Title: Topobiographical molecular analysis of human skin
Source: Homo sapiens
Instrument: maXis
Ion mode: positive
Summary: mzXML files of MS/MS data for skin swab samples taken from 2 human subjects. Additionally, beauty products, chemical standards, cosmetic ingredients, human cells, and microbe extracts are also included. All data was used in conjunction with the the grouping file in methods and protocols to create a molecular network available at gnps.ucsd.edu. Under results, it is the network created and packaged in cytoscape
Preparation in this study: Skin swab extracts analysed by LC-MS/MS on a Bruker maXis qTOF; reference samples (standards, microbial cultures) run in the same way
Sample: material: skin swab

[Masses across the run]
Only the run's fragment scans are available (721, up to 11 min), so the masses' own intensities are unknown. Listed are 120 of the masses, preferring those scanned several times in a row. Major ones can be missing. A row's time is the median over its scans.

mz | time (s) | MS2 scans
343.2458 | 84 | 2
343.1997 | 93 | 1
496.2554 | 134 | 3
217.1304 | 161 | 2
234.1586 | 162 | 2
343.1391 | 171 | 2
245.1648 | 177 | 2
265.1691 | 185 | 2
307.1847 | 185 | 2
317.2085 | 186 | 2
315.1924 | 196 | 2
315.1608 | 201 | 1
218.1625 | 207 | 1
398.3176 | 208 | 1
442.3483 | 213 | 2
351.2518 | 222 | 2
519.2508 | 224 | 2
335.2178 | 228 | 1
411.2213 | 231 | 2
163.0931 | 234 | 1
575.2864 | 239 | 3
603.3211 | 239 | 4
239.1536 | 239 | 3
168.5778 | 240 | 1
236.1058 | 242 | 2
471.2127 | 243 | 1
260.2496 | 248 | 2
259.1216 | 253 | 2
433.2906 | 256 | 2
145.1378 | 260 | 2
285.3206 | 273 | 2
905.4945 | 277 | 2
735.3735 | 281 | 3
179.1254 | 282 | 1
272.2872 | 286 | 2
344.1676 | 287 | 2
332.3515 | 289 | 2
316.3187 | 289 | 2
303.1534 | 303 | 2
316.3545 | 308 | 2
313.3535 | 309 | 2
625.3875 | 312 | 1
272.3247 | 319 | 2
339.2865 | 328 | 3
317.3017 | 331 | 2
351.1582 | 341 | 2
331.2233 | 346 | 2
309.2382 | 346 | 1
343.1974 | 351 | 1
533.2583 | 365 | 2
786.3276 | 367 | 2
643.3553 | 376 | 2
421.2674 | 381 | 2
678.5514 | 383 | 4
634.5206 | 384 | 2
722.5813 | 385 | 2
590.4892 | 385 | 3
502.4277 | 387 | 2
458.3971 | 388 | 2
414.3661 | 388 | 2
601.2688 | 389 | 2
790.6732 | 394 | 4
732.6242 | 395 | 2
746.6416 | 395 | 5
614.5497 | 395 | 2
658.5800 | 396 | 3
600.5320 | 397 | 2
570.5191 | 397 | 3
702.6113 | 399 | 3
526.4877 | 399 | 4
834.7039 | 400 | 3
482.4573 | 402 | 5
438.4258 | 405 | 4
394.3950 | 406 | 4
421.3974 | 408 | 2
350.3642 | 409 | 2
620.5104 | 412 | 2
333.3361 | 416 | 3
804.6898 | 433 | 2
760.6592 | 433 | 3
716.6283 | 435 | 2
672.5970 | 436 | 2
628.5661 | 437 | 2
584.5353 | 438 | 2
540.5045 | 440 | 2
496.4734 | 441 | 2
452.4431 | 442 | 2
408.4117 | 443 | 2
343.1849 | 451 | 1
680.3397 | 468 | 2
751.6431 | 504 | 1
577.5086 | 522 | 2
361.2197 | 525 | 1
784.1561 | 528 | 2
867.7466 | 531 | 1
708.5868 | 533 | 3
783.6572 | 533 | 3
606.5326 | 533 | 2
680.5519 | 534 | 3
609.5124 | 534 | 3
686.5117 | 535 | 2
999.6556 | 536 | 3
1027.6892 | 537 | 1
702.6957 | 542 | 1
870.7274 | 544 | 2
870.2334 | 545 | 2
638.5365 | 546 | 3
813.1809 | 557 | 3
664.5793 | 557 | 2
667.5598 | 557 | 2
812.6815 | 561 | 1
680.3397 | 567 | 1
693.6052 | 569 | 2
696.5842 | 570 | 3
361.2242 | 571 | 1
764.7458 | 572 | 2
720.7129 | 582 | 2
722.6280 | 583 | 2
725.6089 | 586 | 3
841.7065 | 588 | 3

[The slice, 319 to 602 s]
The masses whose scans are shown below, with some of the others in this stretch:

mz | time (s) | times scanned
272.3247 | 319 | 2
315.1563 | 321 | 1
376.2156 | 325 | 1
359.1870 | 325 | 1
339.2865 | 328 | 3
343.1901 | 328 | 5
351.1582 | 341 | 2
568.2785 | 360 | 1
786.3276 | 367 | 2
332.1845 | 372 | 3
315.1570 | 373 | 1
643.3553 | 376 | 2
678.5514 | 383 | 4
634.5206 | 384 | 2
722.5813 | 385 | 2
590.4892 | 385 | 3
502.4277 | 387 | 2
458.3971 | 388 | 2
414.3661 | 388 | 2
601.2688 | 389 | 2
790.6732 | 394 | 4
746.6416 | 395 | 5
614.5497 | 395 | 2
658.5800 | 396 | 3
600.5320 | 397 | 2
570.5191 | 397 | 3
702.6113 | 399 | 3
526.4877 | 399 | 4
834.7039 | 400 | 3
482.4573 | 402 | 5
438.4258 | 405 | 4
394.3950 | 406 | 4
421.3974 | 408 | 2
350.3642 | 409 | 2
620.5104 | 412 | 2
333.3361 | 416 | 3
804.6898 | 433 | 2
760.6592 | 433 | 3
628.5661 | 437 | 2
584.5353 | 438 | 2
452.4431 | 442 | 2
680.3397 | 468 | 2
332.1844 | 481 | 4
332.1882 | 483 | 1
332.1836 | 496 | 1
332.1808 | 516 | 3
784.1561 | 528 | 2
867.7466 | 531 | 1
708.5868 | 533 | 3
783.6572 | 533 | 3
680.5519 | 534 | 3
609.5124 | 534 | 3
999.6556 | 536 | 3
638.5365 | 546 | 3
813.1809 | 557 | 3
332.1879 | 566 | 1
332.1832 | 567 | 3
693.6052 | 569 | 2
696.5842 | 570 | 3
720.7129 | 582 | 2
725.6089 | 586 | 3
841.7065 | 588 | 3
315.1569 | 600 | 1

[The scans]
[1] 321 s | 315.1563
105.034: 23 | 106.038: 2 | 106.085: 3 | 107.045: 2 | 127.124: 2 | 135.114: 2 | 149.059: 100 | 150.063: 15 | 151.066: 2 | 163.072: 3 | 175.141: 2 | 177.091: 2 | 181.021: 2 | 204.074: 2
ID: Ion formula probably C17H24NaO4+.
Fragment ions:
  105.034 C7H5O+
  149.059 C9H9O2+ loss of C8H15NaO2
Structure candidates for C17H24O4 [M+Na]+, most likely first:
  2-octanoyloxyethyl benzoate, CCCCCCCC(=O)OCCOC(=O)c1ccccc1: 20%
  2-(2-ethylhexanoyloxy)ethyl benzoate, CCCCC(CC)C(=O)OCCOC(=O)c1ccccc1: 5%
  none of these: 75%

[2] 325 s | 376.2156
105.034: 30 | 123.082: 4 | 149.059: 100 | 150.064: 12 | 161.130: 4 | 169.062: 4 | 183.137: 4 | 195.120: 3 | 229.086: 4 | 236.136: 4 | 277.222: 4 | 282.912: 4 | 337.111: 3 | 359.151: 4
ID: Ion formula probably C21H30NO5+.
Fragment ions:
  105.034 C7H5O+
  149.059 C9H9O2+
  161.130 C12H17+
  183.137 C11H19O2+ loss of C10H11NO3

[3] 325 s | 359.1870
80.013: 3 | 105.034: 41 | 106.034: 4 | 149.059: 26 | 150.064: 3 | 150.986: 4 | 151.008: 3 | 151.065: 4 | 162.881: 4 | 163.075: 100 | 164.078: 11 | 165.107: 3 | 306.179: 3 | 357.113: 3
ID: Ion formula probably C21H27O5+. This scan alone may not settle the call.
Fragment ions:
  105.034 C7H5O+
  149.059 C9H9O2+
  163.075 C10H11O2+ loss of C11H16O3

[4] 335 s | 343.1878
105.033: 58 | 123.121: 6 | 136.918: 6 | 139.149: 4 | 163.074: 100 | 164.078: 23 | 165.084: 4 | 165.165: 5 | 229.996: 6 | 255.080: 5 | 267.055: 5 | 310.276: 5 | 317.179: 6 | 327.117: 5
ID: Ion formula probably C21H27O4+. This scan alone may not settle the call.
Fragment ions:
  105.033 C7H5O+
  139.149 C10H19+
  163.074 C10H11O2+ loss of C11H16O2

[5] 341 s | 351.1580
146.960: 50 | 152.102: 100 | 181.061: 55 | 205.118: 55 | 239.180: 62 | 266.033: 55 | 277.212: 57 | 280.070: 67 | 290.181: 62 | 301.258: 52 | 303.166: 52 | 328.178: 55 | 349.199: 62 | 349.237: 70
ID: Ion formula probably C20H24NaO4+. This ion alone may not settle the call.

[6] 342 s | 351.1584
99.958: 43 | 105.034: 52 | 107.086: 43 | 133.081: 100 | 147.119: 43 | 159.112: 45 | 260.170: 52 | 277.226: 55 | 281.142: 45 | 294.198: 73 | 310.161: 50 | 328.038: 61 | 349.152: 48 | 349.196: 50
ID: Ion formula probably C20H24NaO4+. This ion alone may not settle the call.

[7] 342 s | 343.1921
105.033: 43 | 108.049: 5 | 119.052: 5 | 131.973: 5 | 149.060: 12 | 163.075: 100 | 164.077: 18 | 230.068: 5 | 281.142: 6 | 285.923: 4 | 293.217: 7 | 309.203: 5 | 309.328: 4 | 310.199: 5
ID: Ion formula probably C21H27O4+. This scan alone may not settle the call.
Fragment ions:
  105.033 C7H5O+
  149.060 C9H9O2+ loss of C12H18O2
  163.075 C10H11O2+ loss of C11H16O2

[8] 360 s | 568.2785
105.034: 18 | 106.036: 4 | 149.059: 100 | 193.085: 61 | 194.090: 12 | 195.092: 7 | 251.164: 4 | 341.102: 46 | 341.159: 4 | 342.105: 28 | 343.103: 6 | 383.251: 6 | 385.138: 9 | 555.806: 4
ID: Ion formula probably C28H42NO11+.
Fragment ions:
  105.034 C7H5O+
  149.059 C9H9O2+
  193.085 C11H13O3+
  251.164 C15H23O3+
  341.102 C12H21O11+
  341.159 C17H25O7+
  342.105 C11H20NO11+
  343.103 C15H19O9+

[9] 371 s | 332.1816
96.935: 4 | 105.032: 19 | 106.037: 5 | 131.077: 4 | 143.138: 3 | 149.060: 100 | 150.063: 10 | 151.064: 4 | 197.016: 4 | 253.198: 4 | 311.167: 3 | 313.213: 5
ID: Ion formula probably C19H26NO4+. This scan alone may not settle the call.
Fragment ions:
  105.032 C7H5O+
  149.060 C9H9O2+ loss of C10H17NO2

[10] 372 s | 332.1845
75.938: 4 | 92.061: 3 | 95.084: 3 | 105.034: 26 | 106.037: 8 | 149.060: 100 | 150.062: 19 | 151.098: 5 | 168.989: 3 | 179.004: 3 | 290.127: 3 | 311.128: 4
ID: Ion formula probably C19H26NO4+. This scan alone may not settle the call.
Fragment ions:
  105.034 C7H5O+
  149.060 C9H9O2+ loss of C10H17NO2

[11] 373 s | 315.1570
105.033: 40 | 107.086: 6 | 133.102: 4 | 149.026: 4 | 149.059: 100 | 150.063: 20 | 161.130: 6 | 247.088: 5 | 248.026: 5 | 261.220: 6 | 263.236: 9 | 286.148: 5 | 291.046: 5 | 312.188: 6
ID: Ion formula probably C17H24NaO4+.
Fragment ions:
  105.033 C7H5O+
  107.086 C8H11+
  133.102 C10H13+ loss of C7H11NaO4
  149.059 C9H9O2+ loss of C8H15NaO2
Structure candidates for C17H24O4 [M+Na]+, most likely first:
  2-octanoyloxyethyl benzoate, CCCCCCCC(=O)OCCOC(=O)c1ccccc1: 19%
  2-(2-ethylhexanoyloxy)ethyl benzoate, CCCCC(CC)C(=O)OCCOC(=O)c1ccccc1: 5%
  none of these: 76%

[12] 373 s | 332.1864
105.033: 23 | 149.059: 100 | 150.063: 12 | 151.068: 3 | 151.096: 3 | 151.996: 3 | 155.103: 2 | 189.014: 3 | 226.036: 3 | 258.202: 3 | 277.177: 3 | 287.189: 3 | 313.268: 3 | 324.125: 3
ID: Ion formula probably C19H26NO4+. This scan alone may not settle the call.
Fragment ions:
  105.033 C7H5O+
  149.059 C9H9O2+ loss of C10H17NO2

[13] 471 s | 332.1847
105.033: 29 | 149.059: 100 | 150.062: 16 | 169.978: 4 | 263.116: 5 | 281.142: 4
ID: Ion formula probably C19H26NO4+. This scan alone may not settle the call.
Fragment ions:
  105.033 C7H5O+
  149.059 C9H9O2+ loss of C10H17NO2

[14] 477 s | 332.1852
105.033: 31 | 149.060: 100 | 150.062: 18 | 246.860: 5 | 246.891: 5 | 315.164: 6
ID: Ion formula probably C19H26NO4+. This scan alone may not settle the call.
Fragment ions:
  105.033 C7H5O+
  149.060 C9H9O2+ loss of C10H17NO2

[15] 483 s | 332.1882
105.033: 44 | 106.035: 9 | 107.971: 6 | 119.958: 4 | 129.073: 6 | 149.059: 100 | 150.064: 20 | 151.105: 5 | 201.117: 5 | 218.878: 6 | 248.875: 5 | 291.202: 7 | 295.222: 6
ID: Ion formula probably C19H26NO4+. This scan alone may not settle the call.
Fragment ions:
  105.033 C7H5O+
  149.059 C9H9O2+ loss of C10H17NO2

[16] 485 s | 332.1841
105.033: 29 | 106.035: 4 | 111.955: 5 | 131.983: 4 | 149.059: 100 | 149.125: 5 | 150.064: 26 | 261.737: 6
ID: Ion formula probably C19H26NO4+. This scan alone may not settle the call.
Fragment ions:
  105.033 C7H5O+
  149.059 C9H9O2+ loss of C10H17NO2

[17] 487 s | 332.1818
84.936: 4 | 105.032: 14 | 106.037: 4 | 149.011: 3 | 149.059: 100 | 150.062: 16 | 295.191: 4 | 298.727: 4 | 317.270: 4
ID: Ion formula probably C19H26NO4+. This scan alone may not settle the call.
Fragment ions:
  105.032 C7H5O+
  149.059 C9H9O2+ loss of C10H17NO2

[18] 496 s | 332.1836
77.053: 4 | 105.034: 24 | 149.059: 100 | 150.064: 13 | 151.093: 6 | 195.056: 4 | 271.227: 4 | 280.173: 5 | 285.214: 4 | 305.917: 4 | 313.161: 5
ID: Ion formula probably C19H26NO4+. This scan alone may not settle the call.
Fragment ions:
  105.034 C7H5O+
  149.059 C9H9O2+ loss of C10H17NO2

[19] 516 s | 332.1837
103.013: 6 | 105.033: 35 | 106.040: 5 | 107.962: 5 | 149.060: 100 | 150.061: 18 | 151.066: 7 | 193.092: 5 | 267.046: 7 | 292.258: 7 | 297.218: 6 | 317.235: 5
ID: Ion formula probably C19H26NO4+. This scan alone may not settle the call.
Fragment ions:
  105.033 C7H5O+
  149.060 C9H9O2+ loss of C10H17NO2

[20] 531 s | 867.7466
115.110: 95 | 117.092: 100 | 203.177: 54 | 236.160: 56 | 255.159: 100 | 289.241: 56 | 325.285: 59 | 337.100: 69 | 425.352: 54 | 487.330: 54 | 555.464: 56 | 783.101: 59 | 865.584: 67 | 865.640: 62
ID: Ion formula probably C56H99O6+.

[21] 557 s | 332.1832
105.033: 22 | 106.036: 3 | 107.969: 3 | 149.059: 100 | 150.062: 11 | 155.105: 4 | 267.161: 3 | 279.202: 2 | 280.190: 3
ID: Ion formula probably C19H26NO4+. This scan alone may not settle the call.
Fragment ions:
  105.033 C7H5O+
  149.059 C9H9O2+ loss of C10H17NO2

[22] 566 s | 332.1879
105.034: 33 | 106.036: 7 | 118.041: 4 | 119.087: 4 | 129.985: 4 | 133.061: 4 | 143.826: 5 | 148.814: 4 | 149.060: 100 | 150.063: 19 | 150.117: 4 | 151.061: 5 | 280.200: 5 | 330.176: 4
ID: Ion formula probably C19H26NO4+.
Fragment ions:
  105.034 C7H5O+
  149.060 C9H9O2+ loss of C10H17NO2

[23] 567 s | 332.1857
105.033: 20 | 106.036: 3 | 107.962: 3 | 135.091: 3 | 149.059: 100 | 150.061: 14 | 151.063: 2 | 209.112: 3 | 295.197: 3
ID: Ion formula probably C19H26NO4+. Likely class: Benzene and substituted derivatives. This scan alone may not settle the call.
Fragment ions:
  105.033 C7H5O+
  149.059 C9H9O2+ loss of C10H17NO2

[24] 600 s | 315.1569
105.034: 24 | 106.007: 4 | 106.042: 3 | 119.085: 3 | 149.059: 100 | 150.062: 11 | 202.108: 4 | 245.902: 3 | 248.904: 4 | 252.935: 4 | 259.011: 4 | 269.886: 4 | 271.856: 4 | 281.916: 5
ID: Ion formula probably C19H23O4+. This scan alone may not settle the call.
Fragment ions:
  105.034 C7H5O+
  149.059 C9H9O2+ loss of C10H14O2

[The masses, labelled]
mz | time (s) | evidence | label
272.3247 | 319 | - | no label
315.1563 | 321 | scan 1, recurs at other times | tentatively C17H24NaO4+ (perhaps background, or a peak's tail)
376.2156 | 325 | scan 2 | tentatively C21H30NO5+
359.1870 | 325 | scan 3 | tentatively C21H27O5+
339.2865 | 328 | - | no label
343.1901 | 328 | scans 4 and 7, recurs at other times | tentatively C21H27O4+ (perhaps background, or a peak's tail)
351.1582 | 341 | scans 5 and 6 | tentatively C20H24NaO4+
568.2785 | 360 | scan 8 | tentatively C28H42NO11+
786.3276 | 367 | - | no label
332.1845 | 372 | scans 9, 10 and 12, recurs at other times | tentatively C19H26NO4+ (perhaps background, or a peak's tail)
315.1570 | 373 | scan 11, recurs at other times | tentatively C17H24NaO4+ (perhaps background, or a peak's tail)
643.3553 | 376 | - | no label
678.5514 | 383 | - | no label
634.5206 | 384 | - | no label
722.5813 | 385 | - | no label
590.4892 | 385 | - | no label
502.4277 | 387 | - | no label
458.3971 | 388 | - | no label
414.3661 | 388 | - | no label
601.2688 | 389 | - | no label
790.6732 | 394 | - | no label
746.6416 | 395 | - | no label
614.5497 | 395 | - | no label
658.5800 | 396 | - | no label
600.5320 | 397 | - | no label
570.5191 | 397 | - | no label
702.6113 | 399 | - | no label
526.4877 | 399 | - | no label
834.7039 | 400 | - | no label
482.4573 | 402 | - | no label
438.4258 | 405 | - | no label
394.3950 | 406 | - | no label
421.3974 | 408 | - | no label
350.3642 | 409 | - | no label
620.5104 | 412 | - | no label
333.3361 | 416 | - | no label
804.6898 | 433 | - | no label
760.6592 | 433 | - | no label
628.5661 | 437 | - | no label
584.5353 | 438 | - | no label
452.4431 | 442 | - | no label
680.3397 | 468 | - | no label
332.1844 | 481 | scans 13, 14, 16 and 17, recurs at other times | tentatively C19H26NO4+ (perhaps background, or a peak's tail)
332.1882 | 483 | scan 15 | tentatively C19H26NO4+
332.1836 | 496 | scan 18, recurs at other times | tentatively C19H26NO4+ (perhaps background, or a peak's tail)
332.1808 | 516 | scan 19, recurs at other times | tentatively C19H26NO4+ (perhaps background, or a peak's tail)
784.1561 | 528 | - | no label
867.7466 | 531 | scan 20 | tentatively C56H99O6+
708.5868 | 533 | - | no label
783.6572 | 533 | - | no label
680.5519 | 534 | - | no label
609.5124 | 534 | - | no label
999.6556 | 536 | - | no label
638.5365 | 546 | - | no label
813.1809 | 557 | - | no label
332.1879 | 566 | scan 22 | tentatively C19H26NO4+
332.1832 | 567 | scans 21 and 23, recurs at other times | tentatively C19H26NO4+ (perhaps background, or a peak's tail)
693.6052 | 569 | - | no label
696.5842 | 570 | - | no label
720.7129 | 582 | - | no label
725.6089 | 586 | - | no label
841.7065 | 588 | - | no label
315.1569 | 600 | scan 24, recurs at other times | tentatively C19H23O4+ (perhaps background, or a peak's tail)